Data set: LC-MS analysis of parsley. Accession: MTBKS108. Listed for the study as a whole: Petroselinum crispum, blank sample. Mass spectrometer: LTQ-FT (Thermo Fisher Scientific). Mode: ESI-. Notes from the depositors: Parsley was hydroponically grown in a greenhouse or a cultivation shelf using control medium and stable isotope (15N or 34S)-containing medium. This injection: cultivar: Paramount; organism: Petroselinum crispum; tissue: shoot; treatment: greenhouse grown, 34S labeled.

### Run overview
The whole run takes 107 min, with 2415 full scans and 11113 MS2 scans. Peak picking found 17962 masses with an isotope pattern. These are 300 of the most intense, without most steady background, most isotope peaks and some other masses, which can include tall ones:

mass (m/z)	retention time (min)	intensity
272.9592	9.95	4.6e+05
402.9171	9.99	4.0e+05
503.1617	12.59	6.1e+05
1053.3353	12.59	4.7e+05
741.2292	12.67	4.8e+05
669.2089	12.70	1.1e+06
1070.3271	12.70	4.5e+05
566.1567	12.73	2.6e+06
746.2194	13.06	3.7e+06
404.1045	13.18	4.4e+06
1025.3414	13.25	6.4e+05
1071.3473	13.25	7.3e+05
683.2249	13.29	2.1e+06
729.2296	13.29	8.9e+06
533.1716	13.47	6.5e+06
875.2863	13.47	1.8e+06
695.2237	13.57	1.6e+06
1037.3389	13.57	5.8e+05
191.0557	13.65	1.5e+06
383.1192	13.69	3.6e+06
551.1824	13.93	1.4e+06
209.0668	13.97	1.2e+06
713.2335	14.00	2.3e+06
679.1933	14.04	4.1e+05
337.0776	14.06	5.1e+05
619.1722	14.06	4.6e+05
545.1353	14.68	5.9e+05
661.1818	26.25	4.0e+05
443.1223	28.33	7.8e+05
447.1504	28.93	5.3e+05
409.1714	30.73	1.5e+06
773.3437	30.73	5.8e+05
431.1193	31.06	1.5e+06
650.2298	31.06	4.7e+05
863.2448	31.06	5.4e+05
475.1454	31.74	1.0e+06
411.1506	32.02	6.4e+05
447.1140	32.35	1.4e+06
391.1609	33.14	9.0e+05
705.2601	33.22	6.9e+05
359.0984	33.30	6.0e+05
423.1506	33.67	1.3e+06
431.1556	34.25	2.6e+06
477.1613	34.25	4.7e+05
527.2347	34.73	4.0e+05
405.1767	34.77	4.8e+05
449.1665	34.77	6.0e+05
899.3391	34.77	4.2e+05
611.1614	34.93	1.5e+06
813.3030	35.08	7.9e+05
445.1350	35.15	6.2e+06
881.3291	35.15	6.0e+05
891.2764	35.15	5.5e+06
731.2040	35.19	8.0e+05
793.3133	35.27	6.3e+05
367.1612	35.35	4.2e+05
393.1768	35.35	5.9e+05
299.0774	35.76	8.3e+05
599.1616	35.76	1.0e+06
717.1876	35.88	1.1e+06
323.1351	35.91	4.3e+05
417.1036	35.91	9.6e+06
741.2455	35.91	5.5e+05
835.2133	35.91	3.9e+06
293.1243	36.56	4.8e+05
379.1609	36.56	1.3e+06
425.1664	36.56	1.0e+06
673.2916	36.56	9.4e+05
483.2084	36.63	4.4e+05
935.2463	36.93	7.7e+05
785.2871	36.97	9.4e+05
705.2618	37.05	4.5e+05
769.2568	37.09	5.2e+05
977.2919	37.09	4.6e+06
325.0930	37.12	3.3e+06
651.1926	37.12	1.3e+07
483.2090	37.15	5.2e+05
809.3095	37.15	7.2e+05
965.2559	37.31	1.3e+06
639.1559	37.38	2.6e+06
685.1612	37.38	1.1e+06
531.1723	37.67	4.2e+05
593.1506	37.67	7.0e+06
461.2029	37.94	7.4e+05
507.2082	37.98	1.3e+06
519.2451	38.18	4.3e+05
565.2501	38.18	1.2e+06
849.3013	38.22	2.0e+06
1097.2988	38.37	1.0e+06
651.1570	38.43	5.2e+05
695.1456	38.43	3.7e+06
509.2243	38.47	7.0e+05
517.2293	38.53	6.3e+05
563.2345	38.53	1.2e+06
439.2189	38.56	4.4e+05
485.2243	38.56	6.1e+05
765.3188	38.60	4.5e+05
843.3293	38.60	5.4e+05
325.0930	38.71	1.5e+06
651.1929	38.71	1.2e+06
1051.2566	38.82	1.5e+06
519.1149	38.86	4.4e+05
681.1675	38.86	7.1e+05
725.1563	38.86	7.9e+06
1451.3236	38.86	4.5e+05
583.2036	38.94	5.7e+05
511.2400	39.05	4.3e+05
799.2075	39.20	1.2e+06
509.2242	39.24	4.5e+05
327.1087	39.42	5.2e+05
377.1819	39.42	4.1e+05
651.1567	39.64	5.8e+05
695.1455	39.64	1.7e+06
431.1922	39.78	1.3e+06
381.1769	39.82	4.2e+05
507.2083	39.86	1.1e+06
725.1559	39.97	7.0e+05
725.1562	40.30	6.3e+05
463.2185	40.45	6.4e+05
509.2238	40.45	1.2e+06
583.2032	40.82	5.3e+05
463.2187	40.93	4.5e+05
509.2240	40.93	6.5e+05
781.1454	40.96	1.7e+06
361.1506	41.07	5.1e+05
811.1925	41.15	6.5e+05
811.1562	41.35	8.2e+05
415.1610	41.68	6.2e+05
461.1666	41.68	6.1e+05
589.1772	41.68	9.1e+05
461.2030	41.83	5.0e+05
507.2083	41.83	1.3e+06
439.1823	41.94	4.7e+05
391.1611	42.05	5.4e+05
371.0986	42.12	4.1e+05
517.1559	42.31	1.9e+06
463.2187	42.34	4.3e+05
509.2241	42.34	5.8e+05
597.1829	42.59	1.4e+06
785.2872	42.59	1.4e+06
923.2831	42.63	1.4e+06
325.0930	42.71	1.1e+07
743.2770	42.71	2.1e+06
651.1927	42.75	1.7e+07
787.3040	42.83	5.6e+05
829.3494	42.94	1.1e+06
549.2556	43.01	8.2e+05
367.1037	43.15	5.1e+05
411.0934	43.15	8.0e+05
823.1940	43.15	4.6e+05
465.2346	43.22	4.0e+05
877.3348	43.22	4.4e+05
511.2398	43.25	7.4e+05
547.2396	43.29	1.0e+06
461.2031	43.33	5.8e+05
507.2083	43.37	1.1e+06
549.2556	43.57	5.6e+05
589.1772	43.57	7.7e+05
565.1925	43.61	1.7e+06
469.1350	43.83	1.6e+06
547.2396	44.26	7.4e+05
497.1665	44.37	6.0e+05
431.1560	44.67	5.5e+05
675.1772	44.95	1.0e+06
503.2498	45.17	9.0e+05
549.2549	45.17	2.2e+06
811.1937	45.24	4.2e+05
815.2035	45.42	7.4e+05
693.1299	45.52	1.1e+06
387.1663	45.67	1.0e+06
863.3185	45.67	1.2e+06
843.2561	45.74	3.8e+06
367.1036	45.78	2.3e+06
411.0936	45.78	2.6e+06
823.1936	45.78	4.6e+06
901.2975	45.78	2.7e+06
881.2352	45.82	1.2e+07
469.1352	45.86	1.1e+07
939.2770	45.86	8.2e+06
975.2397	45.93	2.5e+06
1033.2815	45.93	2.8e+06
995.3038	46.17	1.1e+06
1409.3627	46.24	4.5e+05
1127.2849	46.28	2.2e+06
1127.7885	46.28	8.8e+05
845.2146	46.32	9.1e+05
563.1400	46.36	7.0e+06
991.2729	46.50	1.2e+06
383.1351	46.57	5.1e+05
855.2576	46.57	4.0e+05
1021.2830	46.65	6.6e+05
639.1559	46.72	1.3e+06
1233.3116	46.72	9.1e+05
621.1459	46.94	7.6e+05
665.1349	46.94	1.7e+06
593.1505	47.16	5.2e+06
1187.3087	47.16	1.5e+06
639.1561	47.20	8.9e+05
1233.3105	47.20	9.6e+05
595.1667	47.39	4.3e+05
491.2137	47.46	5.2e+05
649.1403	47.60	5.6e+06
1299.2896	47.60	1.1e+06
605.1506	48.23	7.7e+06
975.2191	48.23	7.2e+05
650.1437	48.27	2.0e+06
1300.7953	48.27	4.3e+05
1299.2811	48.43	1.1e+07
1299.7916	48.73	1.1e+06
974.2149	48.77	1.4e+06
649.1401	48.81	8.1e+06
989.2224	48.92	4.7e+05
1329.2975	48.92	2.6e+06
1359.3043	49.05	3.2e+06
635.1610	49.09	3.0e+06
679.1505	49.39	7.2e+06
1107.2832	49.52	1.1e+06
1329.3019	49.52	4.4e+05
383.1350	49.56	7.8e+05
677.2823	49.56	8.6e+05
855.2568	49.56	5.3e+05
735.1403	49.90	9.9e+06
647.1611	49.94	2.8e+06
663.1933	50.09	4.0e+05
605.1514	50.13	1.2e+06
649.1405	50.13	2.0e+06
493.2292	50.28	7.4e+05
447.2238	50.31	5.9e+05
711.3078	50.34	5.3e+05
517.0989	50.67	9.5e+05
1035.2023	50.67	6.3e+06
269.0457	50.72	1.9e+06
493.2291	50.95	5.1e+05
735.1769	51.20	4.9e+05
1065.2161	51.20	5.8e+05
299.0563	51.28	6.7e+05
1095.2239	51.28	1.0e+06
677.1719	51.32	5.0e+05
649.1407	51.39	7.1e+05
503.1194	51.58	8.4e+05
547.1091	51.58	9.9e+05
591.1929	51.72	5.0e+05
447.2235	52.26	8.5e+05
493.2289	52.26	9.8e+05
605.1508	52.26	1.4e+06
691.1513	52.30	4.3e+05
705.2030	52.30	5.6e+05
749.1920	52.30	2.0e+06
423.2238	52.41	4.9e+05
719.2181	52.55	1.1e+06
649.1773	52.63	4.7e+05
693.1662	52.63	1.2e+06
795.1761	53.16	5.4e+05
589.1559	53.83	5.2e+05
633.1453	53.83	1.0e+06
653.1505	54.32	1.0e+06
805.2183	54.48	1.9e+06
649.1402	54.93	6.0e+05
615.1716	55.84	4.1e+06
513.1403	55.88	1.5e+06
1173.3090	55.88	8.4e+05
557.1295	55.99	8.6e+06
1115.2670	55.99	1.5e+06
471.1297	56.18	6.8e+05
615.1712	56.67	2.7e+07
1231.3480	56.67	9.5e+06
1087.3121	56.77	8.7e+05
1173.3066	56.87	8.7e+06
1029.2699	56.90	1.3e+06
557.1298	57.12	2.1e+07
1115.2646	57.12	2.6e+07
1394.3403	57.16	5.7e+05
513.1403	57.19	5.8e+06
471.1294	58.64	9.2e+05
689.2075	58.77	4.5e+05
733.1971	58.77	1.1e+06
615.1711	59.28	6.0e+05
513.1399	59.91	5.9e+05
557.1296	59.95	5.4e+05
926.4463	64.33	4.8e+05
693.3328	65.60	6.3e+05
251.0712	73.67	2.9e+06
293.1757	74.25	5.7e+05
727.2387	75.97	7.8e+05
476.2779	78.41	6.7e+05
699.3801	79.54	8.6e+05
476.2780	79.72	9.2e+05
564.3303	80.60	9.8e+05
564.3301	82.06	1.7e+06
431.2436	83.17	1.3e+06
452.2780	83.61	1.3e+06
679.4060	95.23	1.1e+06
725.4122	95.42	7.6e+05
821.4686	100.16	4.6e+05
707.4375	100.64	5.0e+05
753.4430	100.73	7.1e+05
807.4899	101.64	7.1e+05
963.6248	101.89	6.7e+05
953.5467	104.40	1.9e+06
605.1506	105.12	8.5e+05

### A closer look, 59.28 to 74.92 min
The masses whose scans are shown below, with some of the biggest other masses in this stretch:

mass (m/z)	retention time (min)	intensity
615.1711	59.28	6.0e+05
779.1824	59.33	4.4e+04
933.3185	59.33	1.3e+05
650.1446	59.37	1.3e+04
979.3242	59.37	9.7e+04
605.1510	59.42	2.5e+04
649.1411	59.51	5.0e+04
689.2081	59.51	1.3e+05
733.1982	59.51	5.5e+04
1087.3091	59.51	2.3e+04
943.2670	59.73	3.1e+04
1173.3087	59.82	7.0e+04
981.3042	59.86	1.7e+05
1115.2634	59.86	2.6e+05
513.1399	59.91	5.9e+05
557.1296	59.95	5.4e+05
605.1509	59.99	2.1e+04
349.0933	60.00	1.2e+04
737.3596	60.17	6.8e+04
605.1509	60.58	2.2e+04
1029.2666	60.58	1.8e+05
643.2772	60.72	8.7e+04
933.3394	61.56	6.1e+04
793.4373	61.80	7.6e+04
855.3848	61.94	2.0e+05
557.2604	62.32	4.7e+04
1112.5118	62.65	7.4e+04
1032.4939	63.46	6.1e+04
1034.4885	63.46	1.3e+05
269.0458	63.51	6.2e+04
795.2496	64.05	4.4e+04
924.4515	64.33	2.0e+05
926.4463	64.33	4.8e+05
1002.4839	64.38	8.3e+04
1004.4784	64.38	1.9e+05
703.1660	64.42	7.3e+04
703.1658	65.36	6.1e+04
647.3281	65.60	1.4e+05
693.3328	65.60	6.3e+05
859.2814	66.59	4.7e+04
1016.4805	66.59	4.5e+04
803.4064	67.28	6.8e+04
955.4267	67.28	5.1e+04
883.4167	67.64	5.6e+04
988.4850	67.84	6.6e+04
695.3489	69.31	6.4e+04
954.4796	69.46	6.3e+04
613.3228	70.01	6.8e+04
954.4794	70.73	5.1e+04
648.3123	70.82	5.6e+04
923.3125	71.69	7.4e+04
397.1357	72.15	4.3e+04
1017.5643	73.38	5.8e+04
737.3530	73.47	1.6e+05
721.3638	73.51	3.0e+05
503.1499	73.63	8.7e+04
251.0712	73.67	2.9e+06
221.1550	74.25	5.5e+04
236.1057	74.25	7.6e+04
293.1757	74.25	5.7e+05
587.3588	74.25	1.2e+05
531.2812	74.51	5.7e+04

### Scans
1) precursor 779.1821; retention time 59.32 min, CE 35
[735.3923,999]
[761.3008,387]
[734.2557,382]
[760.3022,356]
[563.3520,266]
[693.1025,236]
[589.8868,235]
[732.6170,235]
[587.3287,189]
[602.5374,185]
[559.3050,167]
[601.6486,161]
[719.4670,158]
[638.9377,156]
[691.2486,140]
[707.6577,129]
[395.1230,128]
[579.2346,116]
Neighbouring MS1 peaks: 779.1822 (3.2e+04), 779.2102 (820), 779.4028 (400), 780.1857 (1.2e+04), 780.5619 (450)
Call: Tentative composition C38H35O18-. Much of the strong signal is not assigned to this ion.

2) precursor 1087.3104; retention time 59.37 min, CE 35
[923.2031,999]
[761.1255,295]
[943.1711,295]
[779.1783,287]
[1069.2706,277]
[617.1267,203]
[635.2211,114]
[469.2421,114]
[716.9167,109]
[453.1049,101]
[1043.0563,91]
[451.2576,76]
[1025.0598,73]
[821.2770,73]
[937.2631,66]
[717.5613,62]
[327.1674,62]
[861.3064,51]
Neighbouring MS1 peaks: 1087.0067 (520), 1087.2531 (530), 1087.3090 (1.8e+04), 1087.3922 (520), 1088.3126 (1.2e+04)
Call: Tentative composition C54H55O24-. This scan alone may not settle the call.

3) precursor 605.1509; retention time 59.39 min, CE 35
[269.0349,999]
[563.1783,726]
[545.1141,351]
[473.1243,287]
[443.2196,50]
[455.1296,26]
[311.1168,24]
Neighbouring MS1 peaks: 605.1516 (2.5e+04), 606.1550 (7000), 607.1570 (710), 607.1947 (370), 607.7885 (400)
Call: The ion is C28H29O15-. This scan alone may not settle the call. Much of the strong signal is not assigned to this ion.

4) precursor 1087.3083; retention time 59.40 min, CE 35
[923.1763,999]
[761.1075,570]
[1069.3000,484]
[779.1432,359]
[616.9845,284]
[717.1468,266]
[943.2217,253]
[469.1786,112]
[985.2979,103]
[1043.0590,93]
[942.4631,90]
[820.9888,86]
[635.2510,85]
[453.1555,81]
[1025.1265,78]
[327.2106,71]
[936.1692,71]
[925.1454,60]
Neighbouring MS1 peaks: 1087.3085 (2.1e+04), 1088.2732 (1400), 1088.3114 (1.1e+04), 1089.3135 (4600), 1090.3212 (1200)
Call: Tentative composition C54H55O24-. This scan alone may not settle the call.
Annotated peaks:
  1069.3000 C54H53O23- (loss of H2O)
  779.1432 C37H31O19-
  761.1075 C29H29O24-
  717.1468 C36H29O16-
  635.2510 C35H39O11-
  469.1786 C15H33O16-
  453.1555 C25H25O8-
  327.2106 C25H27-

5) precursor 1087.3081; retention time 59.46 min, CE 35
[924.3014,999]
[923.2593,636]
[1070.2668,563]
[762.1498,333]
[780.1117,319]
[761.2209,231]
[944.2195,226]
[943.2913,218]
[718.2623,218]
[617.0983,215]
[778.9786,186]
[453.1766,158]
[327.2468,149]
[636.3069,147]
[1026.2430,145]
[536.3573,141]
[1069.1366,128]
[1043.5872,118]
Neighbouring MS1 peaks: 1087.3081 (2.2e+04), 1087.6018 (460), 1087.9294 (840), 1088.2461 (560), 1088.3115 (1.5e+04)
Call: Tentative composition C54H55O24-.
Annotated peaks:
  1026.2430 C51H46O23-•
  944.2195 C43H44O24-•
  924.3014 C53H48O15-•
  762.1498 C30H34O23-•
  761.2209 C43H37O13-
  718.2623 C39H42O13-•
  636.3069 C40H44O7-•
  617.0983 C24H25O19-
  453.1766 C22H29O10-

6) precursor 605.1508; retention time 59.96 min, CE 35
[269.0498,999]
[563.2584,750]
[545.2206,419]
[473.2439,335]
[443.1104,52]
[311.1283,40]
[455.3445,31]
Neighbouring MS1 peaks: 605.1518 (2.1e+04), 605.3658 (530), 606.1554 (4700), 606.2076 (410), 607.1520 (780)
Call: Tentative composition C28H29O15-. This spectrum alone may not be enough to confirm it. Much of the strong signal is not assigned to this ion.

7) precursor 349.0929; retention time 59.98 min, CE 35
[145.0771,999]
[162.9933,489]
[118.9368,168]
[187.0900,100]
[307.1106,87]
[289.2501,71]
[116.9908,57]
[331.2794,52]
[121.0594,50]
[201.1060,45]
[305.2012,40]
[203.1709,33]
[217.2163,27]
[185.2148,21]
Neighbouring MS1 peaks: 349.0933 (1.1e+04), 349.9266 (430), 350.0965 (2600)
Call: Formula candidates: C9H23N2O8P2-, score 0.13. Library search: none.

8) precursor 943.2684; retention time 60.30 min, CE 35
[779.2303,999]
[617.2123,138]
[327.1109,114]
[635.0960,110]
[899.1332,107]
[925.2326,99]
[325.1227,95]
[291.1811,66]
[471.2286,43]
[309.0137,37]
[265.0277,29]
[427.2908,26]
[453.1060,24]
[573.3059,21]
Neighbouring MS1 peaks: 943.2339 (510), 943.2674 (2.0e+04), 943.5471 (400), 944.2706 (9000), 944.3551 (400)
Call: Tentative composition C48H47O20-. This scan alone may not settle the call.

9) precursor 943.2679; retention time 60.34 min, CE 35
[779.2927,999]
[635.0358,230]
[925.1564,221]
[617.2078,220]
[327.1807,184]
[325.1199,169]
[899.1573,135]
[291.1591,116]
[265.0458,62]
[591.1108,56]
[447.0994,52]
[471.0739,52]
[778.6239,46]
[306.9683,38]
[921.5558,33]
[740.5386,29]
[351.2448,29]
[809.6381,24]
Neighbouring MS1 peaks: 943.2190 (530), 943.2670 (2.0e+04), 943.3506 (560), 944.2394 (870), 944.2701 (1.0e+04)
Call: Tentative composition C48H47O20-. This scan alone may not settle the call. Much of the strong signal is not assigned to this ion.

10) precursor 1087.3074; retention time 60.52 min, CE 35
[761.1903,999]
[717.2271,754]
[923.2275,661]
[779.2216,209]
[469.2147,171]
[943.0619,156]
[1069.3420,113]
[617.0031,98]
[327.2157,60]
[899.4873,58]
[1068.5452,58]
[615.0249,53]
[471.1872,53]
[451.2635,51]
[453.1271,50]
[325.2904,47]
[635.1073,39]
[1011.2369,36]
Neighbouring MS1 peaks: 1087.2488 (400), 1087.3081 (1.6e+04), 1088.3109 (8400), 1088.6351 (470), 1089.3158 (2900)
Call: Tentative composition C54H55O24-.
Annotated peaks:
  923.2275 C44H43O22-
  779.2216 C39H39O17-
  717.2271 C31H41O19-
  617.0031 C25H13O19-
  615.0249 C26H15O18-
  471.1872 C22H31O11-
  451.2635 C32H35O2-
  325.2904 C24H37-

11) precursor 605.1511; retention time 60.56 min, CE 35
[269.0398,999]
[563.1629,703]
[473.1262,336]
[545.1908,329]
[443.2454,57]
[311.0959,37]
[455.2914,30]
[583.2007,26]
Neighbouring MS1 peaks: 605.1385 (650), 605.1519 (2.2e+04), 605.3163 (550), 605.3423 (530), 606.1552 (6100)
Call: Tentative composition C28H29O15-.
Annotated peaks:
  473.1262 C27H21O8-

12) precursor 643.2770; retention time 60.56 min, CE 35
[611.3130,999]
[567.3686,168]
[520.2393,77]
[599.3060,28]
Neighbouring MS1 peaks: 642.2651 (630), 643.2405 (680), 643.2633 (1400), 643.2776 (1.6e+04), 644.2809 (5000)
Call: Tentative composition C35H39N4O8-. This scan alone may not settle the call. Much of the strong signal is not assigned to this ion.

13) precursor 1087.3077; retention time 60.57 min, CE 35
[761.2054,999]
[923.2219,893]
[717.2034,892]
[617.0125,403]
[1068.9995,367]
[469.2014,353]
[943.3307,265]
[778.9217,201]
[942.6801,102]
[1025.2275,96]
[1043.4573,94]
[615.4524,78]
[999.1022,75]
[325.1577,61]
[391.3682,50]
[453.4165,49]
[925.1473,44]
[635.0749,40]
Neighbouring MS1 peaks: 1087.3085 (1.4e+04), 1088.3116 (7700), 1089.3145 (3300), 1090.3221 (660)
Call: Tentative composition C54H55O24-.
Annotated peaks:
  761.2054 C39H37O16-
  717.2034 C34H37O17-
  617.0125 C18H17O24-
  469.2014 C30H29O5-

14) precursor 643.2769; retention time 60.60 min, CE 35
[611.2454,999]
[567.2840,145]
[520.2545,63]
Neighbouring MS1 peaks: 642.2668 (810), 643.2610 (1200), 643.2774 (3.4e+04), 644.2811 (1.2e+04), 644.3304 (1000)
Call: Tentative composition C35H39N4O8-. This scan alone may not settle the call.

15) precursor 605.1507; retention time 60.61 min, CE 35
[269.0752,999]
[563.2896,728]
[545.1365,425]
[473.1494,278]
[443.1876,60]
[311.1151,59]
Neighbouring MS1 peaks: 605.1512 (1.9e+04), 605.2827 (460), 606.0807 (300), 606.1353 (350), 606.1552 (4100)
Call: Tentative composition C28H29O15-. This scan alone may not settle the call. Much of the strong signal is not assigned to this ion.

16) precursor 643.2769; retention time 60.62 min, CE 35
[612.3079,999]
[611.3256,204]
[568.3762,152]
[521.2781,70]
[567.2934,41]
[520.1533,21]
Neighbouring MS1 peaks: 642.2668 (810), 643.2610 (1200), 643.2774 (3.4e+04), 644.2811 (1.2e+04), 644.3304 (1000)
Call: Tentative composition C35H39N4O8-. This scan alone may not settle the call. Much of the strong signal is not assigned to this ion.

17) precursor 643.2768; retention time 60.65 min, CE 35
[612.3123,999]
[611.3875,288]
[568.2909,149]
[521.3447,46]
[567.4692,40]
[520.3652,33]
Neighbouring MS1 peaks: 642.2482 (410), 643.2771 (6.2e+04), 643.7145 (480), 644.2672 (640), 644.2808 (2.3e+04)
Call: Tentative composition C35H39N4O8-. This scan alone may not settle the call. Much of the strong signal is not assigned to this ion.

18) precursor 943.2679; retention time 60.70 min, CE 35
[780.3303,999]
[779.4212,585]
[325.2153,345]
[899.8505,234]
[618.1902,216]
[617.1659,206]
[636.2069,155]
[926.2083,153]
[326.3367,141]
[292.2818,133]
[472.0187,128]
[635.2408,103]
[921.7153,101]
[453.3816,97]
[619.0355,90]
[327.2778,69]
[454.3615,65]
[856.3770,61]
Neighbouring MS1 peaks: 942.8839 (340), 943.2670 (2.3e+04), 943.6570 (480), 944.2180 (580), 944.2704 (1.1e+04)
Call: Tentative composition C48H47O20-. This scan alone may not settle the call. Much of the strong signal is not assigned to this ion.

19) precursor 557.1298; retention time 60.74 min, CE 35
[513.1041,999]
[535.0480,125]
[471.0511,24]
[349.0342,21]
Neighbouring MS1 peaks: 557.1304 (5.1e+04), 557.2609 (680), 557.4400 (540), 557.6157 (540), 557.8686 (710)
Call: Formula candidates: C27H25O13-, score 0.65. The first would be C27H26O13 as [M-H]-. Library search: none.

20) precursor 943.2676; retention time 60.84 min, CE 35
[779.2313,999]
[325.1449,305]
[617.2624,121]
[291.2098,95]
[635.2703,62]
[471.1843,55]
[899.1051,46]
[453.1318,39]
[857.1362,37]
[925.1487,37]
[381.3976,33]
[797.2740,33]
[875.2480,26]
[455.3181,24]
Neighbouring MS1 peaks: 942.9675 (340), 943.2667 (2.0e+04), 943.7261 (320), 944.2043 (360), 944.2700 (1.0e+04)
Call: Tentative composition C48H47O20-. This scan alone may not settle the call.
Annotated peaks:
  779.2313 C43H39O14-
  325.1449 C20H21O4-

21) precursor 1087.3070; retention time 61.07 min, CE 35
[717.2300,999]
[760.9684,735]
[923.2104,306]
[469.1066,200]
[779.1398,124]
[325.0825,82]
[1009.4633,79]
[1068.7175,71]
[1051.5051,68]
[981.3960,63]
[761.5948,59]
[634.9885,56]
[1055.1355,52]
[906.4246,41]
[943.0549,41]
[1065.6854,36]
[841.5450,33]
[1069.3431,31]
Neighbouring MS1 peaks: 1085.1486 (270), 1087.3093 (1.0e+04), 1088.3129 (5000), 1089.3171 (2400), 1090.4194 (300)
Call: Tentative composition C54H55O24-. This scan alone may not settle the call.

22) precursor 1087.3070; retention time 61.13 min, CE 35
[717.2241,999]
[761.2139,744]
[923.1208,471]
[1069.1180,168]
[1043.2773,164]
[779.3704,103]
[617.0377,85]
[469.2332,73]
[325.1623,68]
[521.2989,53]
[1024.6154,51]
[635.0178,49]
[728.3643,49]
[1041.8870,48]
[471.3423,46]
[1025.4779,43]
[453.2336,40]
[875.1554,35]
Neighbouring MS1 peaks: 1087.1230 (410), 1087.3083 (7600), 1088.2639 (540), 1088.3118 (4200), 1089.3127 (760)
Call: Tentative composition C54H55O24-. This scan alone may not settle the call.
Annotated peaks:
  761.2139 C32H41O21-
  717.2241 C31H41O19-
  635.0178 C25H15O20-
  453.2336 C20H37O11-

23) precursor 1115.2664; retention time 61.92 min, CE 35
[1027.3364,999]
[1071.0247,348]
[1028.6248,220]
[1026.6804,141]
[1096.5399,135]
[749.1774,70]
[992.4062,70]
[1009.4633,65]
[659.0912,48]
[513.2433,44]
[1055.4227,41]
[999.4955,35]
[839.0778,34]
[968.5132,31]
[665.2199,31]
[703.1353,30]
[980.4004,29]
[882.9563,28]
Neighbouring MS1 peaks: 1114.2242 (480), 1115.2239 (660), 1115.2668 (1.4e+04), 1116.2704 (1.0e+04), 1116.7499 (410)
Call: Tentative composition C54H51O26-. Much of the strong signal is not assigned to this ion.

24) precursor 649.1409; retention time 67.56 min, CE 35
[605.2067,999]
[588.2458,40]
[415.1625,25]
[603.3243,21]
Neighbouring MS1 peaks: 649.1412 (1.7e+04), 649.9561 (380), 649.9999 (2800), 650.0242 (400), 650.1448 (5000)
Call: Tentative composition C29H29O17-. This scan alone may not settle the call. Much of the strong signal is not assigned to this ion.

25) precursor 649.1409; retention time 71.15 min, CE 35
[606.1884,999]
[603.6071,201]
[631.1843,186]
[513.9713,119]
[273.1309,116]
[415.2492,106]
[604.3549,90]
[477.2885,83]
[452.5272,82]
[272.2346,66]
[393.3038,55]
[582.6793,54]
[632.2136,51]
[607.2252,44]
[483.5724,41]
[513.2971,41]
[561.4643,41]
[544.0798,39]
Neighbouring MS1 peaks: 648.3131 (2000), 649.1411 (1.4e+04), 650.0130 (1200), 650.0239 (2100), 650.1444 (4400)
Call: Tentative composition C29H29O17-. Much of the strong signal is not assigned to this ion.

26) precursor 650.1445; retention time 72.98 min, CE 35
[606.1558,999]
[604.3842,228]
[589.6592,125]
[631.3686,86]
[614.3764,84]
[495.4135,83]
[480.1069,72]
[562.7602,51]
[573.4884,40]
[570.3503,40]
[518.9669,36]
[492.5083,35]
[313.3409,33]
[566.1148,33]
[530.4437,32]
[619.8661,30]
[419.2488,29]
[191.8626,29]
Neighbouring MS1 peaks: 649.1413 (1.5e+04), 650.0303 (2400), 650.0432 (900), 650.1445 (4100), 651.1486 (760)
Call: Losses from the precursor: CO2 to 606.1558. Formula candidates: C20H33N3O19P-, score 0.44. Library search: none. The spectrum may be mixed.

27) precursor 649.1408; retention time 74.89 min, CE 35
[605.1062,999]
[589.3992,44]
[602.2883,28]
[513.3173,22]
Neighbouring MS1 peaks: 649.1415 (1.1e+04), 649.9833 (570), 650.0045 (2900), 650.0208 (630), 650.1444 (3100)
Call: Tentative composition C29H29O17-. This scan alone may not settle the call. Much of the strong signal is not assigned to this ion.

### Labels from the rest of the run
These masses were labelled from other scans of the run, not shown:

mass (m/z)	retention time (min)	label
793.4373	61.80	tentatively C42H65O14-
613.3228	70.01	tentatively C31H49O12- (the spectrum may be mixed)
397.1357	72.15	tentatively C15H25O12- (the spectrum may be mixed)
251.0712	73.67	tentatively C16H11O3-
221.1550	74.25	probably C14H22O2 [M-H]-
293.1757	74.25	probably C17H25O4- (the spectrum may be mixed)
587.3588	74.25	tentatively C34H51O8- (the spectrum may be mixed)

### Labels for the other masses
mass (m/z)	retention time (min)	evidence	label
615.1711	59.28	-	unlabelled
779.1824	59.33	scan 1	tentatively C38H35O18- (the spectrum may be mixed)
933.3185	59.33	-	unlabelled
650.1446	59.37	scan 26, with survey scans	probably an isotope peak of 649.1411
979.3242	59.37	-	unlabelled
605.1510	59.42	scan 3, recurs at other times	probably C28H29O15- (the spectrum may be mixed) (perhaps background, or a peak's tail)
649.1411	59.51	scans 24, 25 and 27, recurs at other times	tentatively C29H29O17- (the spectrum may be mixed) (perhaps background, or a peak's tail)
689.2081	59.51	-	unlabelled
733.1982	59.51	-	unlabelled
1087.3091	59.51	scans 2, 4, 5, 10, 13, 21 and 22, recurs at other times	tentatively C54H55O24- (perhaps background, or a peak's tail)
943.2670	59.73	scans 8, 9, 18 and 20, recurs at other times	tentatively C48H47O20- (perhaps background, or a peak's tail)
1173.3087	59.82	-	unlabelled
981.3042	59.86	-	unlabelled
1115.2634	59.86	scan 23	tentatively C54H51O26- (the spectrum may be mixed)
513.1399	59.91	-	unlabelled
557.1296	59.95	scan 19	unlabelled
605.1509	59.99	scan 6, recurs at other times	tentatively C28H29O15- (the spectrum may be mixed) (perhaps background, or a peak's tail)
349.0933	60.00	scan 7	unlabelled
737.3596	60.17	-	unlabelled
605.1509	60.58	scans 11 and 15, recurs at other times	tentatively C28H29O15- (perhaps background, or a peak's tail)
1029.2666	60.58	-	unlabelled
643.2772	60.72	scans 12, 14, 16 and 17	tentatively C35H39N4O8- (the spectrum may be mixed)
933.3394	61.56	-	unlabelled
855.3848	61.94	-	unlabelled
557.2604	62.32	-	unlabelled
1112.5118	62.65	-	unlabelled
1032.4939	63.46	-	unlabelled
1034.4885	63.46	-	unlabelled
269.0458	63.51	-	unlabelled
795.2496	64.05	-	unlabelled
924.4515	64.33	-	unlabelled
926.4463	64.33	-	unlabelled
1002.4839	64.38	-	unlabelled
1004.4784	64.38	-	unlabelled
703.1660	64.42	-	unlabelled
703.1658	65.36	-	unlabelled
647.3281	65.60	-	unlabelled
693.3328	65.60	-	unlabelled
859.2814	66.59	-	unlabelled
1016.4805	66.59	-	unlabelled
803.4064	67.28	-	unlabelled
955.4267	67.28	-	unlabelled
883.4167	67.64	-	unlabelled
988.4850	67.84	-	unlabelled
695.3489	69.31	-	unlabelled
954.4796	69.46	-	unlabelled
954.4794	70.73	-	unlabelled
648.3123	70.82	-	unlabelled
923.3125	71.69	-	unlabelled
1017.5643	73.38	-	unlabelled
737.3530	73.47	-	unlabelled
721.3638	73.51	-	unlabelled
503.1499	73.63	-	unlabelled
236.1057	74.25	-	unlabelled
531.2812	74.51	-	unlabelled